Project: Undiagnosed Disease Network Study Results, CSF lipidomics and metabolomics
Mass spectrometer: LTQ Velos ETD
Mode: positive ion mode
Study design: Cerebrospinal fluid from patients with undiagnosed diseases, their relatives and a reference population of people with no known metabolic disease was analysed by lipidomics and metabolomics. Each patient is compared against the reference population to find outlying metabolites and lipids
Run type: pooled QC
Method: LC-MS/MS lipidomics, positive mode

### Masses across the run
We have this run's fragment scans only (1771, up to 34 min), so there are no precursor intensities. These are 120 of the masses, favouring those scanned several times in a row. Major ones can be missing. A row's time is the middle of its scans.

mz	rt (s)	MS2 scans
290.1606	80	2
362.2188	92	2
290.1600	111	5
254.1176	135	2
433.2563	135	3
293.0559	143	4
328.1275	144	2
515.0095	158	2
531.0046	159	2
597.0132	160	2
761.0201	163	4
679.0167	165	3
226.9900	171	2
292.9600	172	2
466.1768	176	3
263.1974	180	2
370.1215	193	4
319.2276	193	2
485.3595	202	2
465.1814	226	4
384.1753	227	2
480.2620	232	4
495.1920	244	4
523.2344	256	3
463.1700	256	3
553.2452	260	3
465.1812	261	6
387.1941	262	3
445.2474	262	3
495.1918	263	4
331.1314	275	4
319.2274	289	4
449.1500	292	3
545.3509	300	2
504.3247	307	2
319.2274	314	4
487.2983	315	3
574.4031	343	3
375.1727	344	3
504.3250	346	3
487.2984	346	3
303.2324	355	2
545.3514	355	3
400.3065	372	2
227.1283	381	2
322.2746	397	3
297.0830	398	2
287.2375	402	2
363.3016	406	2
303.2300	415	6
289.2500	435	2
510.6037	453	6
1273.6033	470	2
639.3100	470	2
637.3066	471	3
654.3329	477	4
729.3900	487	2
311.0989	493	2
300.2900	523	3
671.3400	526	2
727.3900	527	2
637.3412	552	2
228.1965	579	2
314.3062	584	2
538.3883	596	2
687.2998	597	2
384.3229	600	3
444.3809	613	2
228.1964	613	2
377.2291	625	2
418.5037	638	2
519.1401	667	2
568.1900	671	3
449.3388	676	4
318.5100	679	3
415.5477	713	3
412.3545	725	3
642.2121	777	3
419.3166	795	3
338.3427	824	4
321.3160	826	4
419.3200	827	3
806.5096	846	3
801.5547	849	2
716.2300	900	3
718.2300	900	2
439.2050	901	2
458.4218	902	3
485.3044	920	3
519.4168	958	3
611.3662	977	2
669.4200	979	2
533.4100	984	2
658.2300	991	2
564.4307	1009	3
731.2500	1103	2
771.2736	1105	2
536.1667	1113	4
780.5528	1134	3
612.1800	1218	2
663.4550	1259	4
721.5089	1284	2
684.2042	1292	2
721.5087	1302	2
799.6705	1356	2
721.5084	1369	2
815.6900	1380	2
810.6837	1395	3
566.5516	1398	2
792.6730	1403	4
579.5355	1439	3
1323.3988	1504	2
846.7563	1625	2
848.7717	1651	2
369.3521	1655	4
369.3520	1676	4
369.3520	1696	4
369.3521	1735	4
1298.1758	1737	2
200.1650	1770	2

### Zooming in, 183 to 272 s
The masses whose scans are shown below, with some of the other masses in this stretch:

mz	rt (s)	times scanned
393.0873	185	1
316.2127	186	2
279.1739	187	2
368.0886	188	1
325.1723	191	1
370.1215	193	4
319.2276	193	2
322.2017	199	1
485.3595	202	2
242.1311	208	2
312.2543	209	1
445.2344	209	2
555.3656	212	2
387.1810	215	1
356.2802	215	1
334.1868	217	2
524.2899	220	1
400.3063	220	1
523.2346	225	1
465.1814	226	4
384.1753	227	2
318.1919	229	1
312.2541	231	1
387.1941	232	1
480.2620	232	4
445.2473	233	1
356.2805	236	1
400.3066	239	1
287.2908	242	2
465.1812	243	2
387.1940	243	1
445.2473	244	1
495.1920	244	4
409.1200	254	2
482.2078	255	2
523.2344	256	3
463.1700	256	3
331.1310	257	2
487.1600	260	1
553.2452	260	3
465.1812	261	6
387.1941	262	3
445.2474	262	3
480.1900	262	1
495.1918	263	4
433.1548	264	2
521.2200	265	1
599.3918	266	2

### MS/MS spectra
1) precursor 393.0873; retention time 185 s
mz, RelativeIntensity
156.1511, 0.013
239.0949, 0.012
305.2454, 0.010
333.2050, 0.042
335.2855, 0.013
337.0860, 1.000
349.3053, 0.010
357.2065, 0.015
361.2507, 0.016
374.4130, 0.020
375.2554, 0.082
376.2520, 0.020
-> Ranked ion formulas (unconfirmed): C16H17N4O6S+ 0.40.

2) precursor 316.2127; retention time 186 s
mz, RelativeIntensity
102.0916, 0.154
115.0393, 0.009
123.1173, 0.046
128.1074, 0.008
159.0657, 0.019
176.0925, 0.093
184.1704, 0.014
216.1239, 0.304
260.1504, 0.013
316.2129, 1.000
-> Tentatively COC(=O)CCC(=O)OCCN1C(C)(C)CC(O)CC1(C)C (C16H29NO5, [M+H]+).
Peaks: 316.2129 C16H30NO5+ precursor; 260.1504 C12H22NO5+ (loss of C4H8); 216.1239 C10H18NO4+ (loss of C6H12O); 184.1704 C11H22NO+ (loss of C5H8O4); 176.0925 C7H14NO4+ (loss of C9H16O); 159.0657 C7H11O4+ (loss of C9H19NO); 123.1173 C9H15+ (loss of C7H15NO5); 102.0916 C5H12NO+
Chance of each structure for C16H29NO5 [M+H]+: COC(=O)CCC(=O)OCCN1C(C)(C)CC(O)CC1(C)C (63%); C=C(CC(=O)OC)OOCCN1C(C)(C)CC(O)CC1(C)C (6%); COC(=O)CCC(=O)OCCN1C(C)(C)CCC(O)C1(C)C (3%); none of these (28%)

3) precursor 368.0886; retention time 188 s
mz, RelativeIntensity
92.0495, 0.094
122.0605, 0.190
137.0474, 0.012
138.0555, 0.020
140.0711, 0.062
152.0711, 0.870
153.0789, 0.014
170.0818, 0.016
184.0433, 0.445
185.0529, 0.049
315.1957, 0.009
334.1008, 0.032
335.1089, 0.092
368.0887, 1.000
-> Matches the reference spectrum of Pantoprazole sulfide. Formula C16H15F2N3O3S, ion [M+H]+, structure COc1ccnc(CSc2nc3cc(OC(F)F)ccc3[nH]2)c1OC.
Peaks: 368.0887 C16H16F2N3O3S+ precursor; 335.1089 C16H15F2N3O3+•; 334.1008 C16H14F2N3O3+ (loss of H2S); 185.0529 C8H7F2N2O+ (loss of C8H9NO2S); 184.0433 C8H10NO2S+ (loss of C8H6F2N2O); 152.0711 C8H10NO2+; 138.0555 C7H8NO2+; 122.0605 C7H8NO+; 92.0495 C6H6N+

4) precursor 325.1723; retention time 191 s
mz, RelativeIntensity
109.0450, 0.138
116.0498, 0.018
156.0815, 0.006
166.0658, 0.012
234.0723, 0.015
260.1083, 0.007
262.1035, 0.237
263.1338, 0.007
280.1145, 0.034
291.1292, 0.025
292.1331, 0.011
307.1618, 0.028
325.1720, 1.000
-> Putatively Citalopram (C20H21FN2O, [M+H]+): CN(C)CCCC1(c2ccc(F)cc2)OCc2cc(C#N)ccc21.
Peaks: 325.1720 C20H22FN2O+ precursor; 307.1618 C20H20FN2+ (loss of H2O); 280.1145 C18H15FNO+ (loss of C2H7N); 262.1035 C18H13FN+; 166.0658 C12H8N+ (loss of C8H14FNO); 116.0498 C8H6N+; 109.0450 C7H6F+ fluorobenzyl

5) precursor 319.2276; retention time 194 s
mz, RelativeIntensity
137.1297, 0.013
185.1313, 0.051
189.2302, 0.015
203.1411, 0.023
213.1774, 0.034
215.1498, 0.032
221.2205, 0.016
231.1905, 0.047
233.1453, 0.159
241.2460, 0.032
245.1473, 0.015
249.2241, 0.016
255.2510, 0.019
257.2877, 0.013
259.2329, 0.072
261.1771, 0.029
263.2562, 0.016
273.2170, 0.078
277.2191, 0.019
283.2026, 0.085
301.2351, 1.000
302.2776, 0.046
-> Composition C20H31O3+; not identified further. This scan alone may not settle the call. Some main peaks are unassigned, so the spectrum may be mixed.

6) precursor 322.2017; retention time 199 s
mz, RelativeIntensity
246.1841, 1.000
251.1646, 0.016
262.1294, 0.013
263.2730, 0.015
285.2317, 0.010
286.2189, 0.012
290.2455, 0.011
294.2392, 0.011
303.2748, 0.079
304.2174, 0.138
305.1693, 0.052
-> Best ion formula, uncertain: C18H28NO4+.

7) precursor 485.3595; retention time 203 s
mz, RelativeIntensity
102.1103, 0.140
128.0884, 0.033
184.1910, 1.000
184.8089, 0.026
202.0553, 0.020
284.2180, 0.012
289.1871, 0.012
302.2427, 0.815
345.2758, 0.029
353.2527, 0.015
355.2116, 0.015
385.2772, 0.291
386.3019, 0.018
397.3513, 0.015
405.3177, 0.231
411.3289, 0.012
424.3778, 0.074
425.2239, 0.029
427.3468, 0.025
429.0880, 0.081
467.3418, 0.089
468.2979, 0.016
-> Composition C26H49N2O6+; not identified further. This scan alone may not settle the call.

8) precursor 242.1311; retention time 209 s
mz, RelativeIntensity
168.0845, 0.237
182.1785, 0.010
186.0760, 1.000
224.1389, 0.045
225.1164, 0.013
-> Composition C13H21ClNO+; not identified further. This scan alone may not settle the call. Some main peaks are unassigned, so the spectrum may be mixed.

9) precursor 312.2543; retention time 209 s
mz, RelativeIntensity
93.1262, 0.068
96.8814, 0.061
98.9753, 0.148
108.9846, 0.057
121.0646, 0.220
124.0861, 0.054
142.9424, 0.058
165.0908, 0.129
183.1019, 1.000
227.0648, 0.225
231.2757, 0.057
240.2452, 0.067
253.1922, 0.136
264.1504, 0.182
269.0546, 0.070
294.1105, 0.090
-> Composition C18H34NO3+; not identified further. This scan alone may not settle the call.
Peaks: 183.1019 C10H15O3+ (loss of C8H19N); 165.0908 C10H13O2+; 121.0646 C8H9O+
Chance of each structure for C18H30O3 [M+NH4]+: 8-(5-hexylfuran-2-yl)octanoic acid, CCCCCCc1ccc(CCCCCCCC(=O)O)o1 (7%); none of these (93%)

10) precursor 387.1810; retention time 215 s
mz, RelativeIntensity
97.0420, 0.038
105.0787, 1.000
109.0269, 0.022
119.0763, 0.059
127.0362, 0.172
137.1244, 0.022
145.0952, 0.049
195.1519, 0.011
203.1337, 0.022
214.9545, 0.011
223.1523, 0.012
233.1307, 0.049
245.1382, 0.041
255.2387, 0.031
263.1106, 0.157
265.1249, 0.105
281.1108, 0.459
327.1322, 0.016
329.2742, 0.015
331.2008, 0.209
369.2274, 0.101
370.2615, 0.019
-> Best ion formula, uncertain: C22H27O6+. This scan alone may not settle the call. Some main peaks are unassigned, so the spectrum may be mixed.

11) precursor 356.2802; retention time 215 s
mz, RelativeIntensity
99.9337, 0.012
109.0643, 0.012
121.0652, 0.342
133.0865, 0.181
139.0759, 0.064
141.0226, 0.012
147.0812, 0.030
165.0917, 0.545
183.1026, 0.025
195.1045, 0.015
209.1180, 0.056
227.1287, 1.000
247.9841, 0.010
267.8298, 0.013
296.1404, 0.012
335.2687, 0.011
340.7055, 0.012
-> Composition C20H38NO4+; not identified further.
Peaks: 227.1287 C12H19O4+ (loss of C8H19N); 165.0917 C10H13O2+; 139.0759 C8H11O2+; 121.0652 C8H9O+

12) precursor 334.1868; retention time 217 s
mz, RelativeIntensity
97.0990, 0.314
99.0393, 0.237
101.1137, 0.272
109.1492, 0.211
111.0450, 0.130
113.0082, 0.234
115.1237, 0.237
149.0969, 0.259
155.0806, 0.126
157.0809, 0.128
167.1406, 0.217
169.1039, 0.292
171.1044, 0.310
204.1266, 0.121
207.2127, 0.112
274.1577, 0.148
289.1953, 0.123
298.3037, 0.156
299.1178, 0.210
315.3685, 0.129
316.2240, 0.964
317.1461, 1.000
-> Low-mass fragments fit 115.1237 C6H15N2+, 111.0450 C6H7O2+.

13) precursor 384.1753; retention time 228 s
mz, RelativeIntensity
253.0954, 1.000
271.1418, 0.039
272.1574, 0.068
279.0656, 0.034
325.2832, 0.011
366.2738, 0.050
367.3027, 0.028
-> Best ion formula, uncertain: C21H26N3O2S+.

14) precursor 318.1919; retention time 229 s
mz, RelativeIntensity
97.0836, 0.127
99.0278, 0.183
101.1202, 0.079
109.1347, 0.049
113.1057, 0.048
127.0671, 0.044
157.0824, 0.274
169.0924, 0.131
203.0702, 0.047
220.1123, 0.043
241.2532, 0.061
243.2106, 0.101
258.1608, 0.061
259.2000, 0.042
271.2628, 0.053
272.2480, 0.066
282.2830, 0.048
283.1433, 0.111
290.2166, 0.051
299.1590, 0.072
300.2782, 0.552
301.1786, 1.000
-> Composition C15H28NO6+; not identified further. This scan alone may not settle the call.

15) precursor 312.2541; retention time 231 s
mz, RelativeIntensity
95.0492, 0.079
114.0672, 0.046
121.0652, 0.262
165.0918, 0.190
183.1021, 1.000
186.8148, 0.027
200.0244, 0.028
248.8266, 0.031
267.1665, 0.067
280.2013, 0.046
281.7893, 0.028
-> Tentatively NP-40, CC(C)(C)CC(C)(C)c1ccc(OCCOCCO)cc1 or a related isomer (C18H30O3, [M+NH4]+).
Peaks: 183.1021 C10H15O3+ (loss of C8H19N); 165.0918 C10H13O2+; 121.0652 C8H9O+; 95.0492 C6H7O+
Chance of each structure for C18H30O3 [M+NH4]+: NP-40, CC(C)(C)CC(C)(C)c1ccc(OCCOCCO)cc1 (44%); none of these (56%)

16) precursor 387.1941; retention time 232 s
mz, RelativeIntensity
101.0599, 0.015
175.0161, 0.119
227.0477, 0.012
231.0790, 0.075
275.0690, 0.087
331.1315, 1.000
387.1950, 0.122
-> Mass differences fit C4H8 to 331.1315. Ranked ion formulas (unconfirmed): C19H32O6P+ 0.56; C24H28NaO3+ 0.09. Assuming C19H32O6P+: fragments: 331.1315 C15H24O6P+, 275.0690 C11H16O6P+, 231.0790 C10H16O4P+, 175.0161 C6H8O4P+.

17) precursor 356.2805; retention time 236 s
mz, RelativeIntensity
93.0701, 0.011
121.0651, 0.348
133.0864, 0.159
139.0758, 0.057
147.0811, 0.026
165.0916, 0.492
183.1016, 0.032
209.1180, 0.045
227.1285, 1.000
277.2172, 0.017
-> Composition C20H38NO4+; not identified further.
Peaks: 227.1285 C12H19O4+ (loss of C8H19N); 165.0916 C10H13O2+; 139.0758 C8H11O2+; 121.0651 C8H9O+

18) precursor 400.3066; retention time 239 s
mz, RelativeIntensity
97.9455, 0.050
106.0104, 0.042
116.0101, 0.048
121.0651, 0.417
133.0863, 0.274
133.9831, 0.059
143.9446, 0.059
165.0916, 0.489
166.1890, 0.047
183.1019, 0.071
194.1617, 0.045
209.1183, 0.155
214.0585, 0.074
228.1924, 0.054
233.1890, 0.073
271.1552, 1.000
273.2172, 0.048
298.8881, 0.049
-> Tentatively Triton X-45(n=4), CC(C)(C)CC(C)(C)c1ccc(OCCOCCOCCOCCO)cc1 or a related isomer (C22H38O5, [M+NH4]+).
Peaks: 271.1552 C14H23O5+ (loss of C8H19N); 209.1183 C12H17O3+; 183.1019 C10H15O3+; 165.0916 C10H13O2+; 121.0651 C8H9O+
Chance of each structure for C22H38O5 [M+NH4]+: Triton X-45(n=4), CC(C)(C)CC(C)(C)c1ccc(OCCOCCOCCOCCO)cc1 (42%); CCCCCC(C)(C)c1ccc(OCCOCCOCCOCCO)cc1 (4%); none of these (54%)

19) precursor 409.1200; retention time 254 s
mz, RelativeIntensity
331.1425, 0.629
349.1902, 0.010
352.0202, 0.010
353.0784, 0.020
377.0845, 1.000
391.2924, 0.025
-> Reads as metal adduct ion. This scan alone may not settle the call.

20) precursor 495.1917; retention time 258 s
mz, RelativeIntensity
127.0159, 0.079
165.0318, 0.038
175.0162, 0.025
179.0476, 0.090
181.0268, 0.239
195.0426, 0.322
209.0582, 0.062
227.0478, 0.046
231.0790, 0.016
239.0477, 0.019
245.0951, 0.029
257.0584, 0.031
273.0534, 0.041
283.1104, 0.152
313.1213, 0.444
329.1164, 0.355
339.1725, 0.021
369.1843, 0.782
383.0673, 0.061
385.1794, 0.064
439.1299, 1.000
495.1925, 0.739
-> Mass differences fit C4H8 to 439.1299. Ranked ion formulas (unconfirmed): C21H37O9P2+ 0.83. If right, neutral C21H36O9P2, [M+H]+. Assuming C21H37O9P2+: assigned product ions: 439.1299 C17H29O9P2+, 385.1794 C19H30O6P+, 383.0673 C13H21O9P2+, 369.1843 C19H30O5P+, 329.1164 C15H22O6P+, 313.1213 C15H22O5P+, 283.1104 C14H20O4P+, 273.0534 C11H14O6P+, 227.0478 C10H12O4P+, 209.0582 C7H14O5P+, 195.0426 C6H12O5P+, 181.0268 C5H10O5P+, 179.0476 C6H12O4P+, 127.0159 C2H8O4P+.

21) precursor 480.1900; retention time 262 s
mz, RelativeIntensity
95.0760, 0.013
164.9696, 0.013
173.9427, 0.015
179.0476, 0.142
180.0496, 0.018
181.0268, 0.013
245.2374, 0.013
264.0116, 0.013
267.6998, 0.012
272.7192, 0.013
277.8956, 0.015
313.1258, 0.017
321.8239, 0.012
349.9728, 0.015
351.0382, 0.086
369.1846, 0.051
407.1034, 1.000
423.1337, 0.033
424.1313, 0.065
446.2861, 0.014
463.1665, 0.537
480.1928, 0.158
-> Ranked ion formulas (unconfirmed): C23H31ClN3O6+ 0.13.

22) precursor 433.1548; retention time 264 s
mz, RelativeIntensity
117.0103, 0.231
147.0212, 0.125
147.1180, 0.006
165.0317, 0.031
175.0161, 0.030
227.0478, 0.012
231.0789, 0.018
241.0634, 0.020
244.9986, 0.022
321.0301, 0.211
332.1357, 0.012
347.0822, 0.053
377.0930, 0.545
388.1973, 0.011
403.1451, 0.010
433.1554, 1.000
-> Best ion formula, uncertain: C19H31O7P2+.
Peaks: 433.1554 C19H31O7P2+ precursor; 377.0930 C15H23O7P2+ (loss of C4H8); 347.0822 C14H21O6P2+ (loss of C5H10O); 321.0301 C11H15O7P2+ (loss of C8H16); 175.0161 C6H8O4P+; 165.0317 C5H10O4P+; 147.0212 C5H8O3P+
Chance of each structure for C19H30O7P2 [M+H]+: CC(C)(C)c1ccc(OP2(=O)OCC3(COP(=O)(O)C3)CO2)c(C(C)(C)C)c1 (in silico) (16%); none of these (84%)

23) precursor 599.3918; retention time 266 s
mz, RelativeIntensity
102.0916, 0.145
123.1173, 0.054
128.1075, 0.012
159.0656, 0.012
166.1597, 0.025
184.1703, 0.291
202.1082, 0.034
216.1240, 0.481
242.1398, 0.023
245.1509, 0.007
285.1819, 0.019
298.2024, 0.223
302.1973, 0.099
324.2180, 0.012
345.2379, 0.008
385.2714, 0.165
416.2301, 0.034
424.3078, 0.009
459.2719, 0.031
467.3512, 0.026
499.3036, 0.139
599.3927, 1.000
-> Ranked ion formulas (unconfirmed): C31H55N2O9+ 0.58. Assuming C31H55N2O9+: peaks explained: 499.3036 C25H43N2O8+, 467.3512 C26H47N2O5+, 459.2719 C22H39N2O8+, 416.2301 C20H34NO8+, 385.2714 C20H37N2O5+, 302.1973 C15H28NO5+, 298.2024 C16H28NO4+, 242.1398 C12H20NO4+, 216.1240 C10H18NO4+, 202.1082 C9H16NO4+, 184.1703 C11H22NO+, 166.1597 C11H20N+, 123.1173 C9H15+, 102.0916 C5H12NO+.

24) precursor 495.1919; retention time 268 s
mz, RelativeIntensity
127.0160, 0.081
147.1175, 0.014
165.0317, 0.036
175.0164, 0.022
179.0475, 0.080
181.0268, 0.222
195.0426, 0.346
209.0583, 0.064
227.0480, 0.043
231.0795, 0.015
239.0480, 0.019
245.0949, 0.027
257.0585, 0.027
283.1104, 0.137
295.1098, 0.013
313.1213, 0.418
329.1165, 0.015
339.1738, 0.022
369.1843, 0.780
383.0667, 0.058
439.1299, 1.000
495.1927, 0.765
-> Mass differences fit C4H8 to 439.1299. Ranked ion formulas (unconfirmed): C21H37O9P2+ 0.83. If right, neutral C21H36O9P2, [M+H]+. Assuming C21H37O9P2+: assigned ions: 439.1299 C17H29O9P2+, 383.0667 C13H21O9P2+, 369.1843 C19H30O5P+, 313.1213 C15H22O5P+, 283.1104 C14H20O4P+, 227.0480 C10H12O4P+, 209.0583 C7H14O5P+, 195.0426 C6H12O5P+, 181.0268 C5H10O5P+, 179.0475 C6H12O4P+, 127.0160 C2H8O4P+.

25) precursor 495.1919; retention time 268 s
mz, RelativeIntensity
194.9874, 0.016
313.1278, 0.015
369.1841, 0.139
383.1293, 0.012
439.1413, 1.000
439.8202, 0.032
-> Ranked ion formulas (unconfirmed): C22H31N4O7S+ 0.09.

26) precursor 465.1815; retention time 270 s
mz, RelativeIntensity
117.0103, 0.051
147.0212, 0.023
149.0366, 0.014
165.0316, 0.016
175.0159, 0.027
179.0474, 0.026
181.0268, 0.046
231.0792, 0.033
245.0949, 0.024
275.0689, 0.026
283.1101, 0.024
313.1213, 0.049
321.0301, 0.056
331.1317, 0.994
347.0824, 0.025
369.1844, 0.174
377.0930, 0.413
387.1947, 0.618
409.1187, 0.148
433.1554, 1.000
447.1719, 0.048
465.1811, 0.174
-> Mass differences fit CH4O to 433.1554, C4H8 to 409.1187. Ranked ion formulas (unconfirmed): C20H35O8P2+ 0.62. If right, neutral C20H34O8P2, [M+H]+. Assuming C20H35O8P2+: peaks explained: 447.1719 C20H33O7P2+, 433.1554 C19H31O7P2+, 409.1187 C16H27O8P2+, 377.0930 C15H23O7P2+, 369.1844 C19H30O5P+, 321.0301 C11H15O7P2+, 313.1213 C15H22O5P+, 181.0268 C5H10O5P+.

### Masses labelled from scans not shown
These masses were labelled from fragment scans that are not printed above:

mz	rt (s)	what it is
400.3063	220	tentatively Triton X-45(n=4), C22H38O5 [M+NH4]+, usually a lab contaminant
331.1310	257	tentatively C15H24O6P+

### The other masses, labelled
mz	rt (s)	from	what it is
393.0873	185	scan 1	not assigned
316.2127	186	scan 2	tentatively COC(=O)CCC(=O)OCCN1C(C)(C)CC(O)CC1(C)C, C16H29NO5 [M+H]+, usually a lab contaminant
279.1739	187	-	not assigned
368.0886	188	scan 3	putatively Pantoprazole sulfide, C16H15F2N3O3S [M+H]+
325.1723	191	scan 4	putatively Citalopram, C20H21FN2O [M+H]+
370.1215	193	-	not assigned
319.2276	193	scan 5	probably C20H31O3+ (the spectrum may be mixed)
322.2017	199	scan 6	tentatively C18H28NO4+
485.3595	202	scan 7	probably C26H49N2O6+
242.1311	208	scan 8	probably C13H21ClNO+ (the spectrum may be mixed)
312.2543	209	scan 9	probably C18H34NO3+
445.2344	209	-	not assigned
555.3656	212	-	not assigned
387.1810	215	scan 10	tentatively C22H27O6+ (the spectrum may be mixed)
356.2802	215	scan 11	C20H38NO4+
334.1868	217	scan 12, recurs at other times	not assigned (perhaps background, or a peak's tail)
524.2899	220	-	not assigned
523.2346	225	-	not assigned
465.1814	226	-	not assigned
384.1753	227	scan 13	tentatively C21H26N3O2S+
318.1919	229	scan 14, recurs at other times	probably C15H28NO6+ (perhaps background, or a peak's tail)
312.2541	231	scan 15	tentatively NP-40 or an isomer, C18H30O3 [M+NH4]+, usually a lab contaminant
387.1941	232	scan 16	not assigned
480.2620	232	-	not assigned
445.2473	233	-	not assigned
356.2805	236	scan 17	C20H38NO4+
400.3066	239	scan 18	tentatively Triton X-45(n=4) or an isomer, C22H38O5 [M+NH4]+, usually a lab contaminant
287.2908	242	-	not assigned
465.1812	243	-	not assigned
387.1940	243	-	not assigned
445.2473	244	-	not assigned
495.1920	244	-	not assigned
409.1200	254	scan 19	probably a metal adduct ion
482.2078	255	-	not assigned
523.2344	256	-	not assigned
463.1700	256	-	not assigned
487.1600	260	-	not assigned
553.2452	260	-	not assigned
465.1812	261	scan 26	not assigned
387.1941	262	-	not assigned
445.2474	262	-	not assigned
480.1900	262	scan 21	not assigned
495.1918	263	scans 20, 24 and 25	not assigned
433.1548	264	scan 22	tentatively C19H31O7P2+
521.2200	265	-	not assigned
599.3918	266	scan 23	not assigned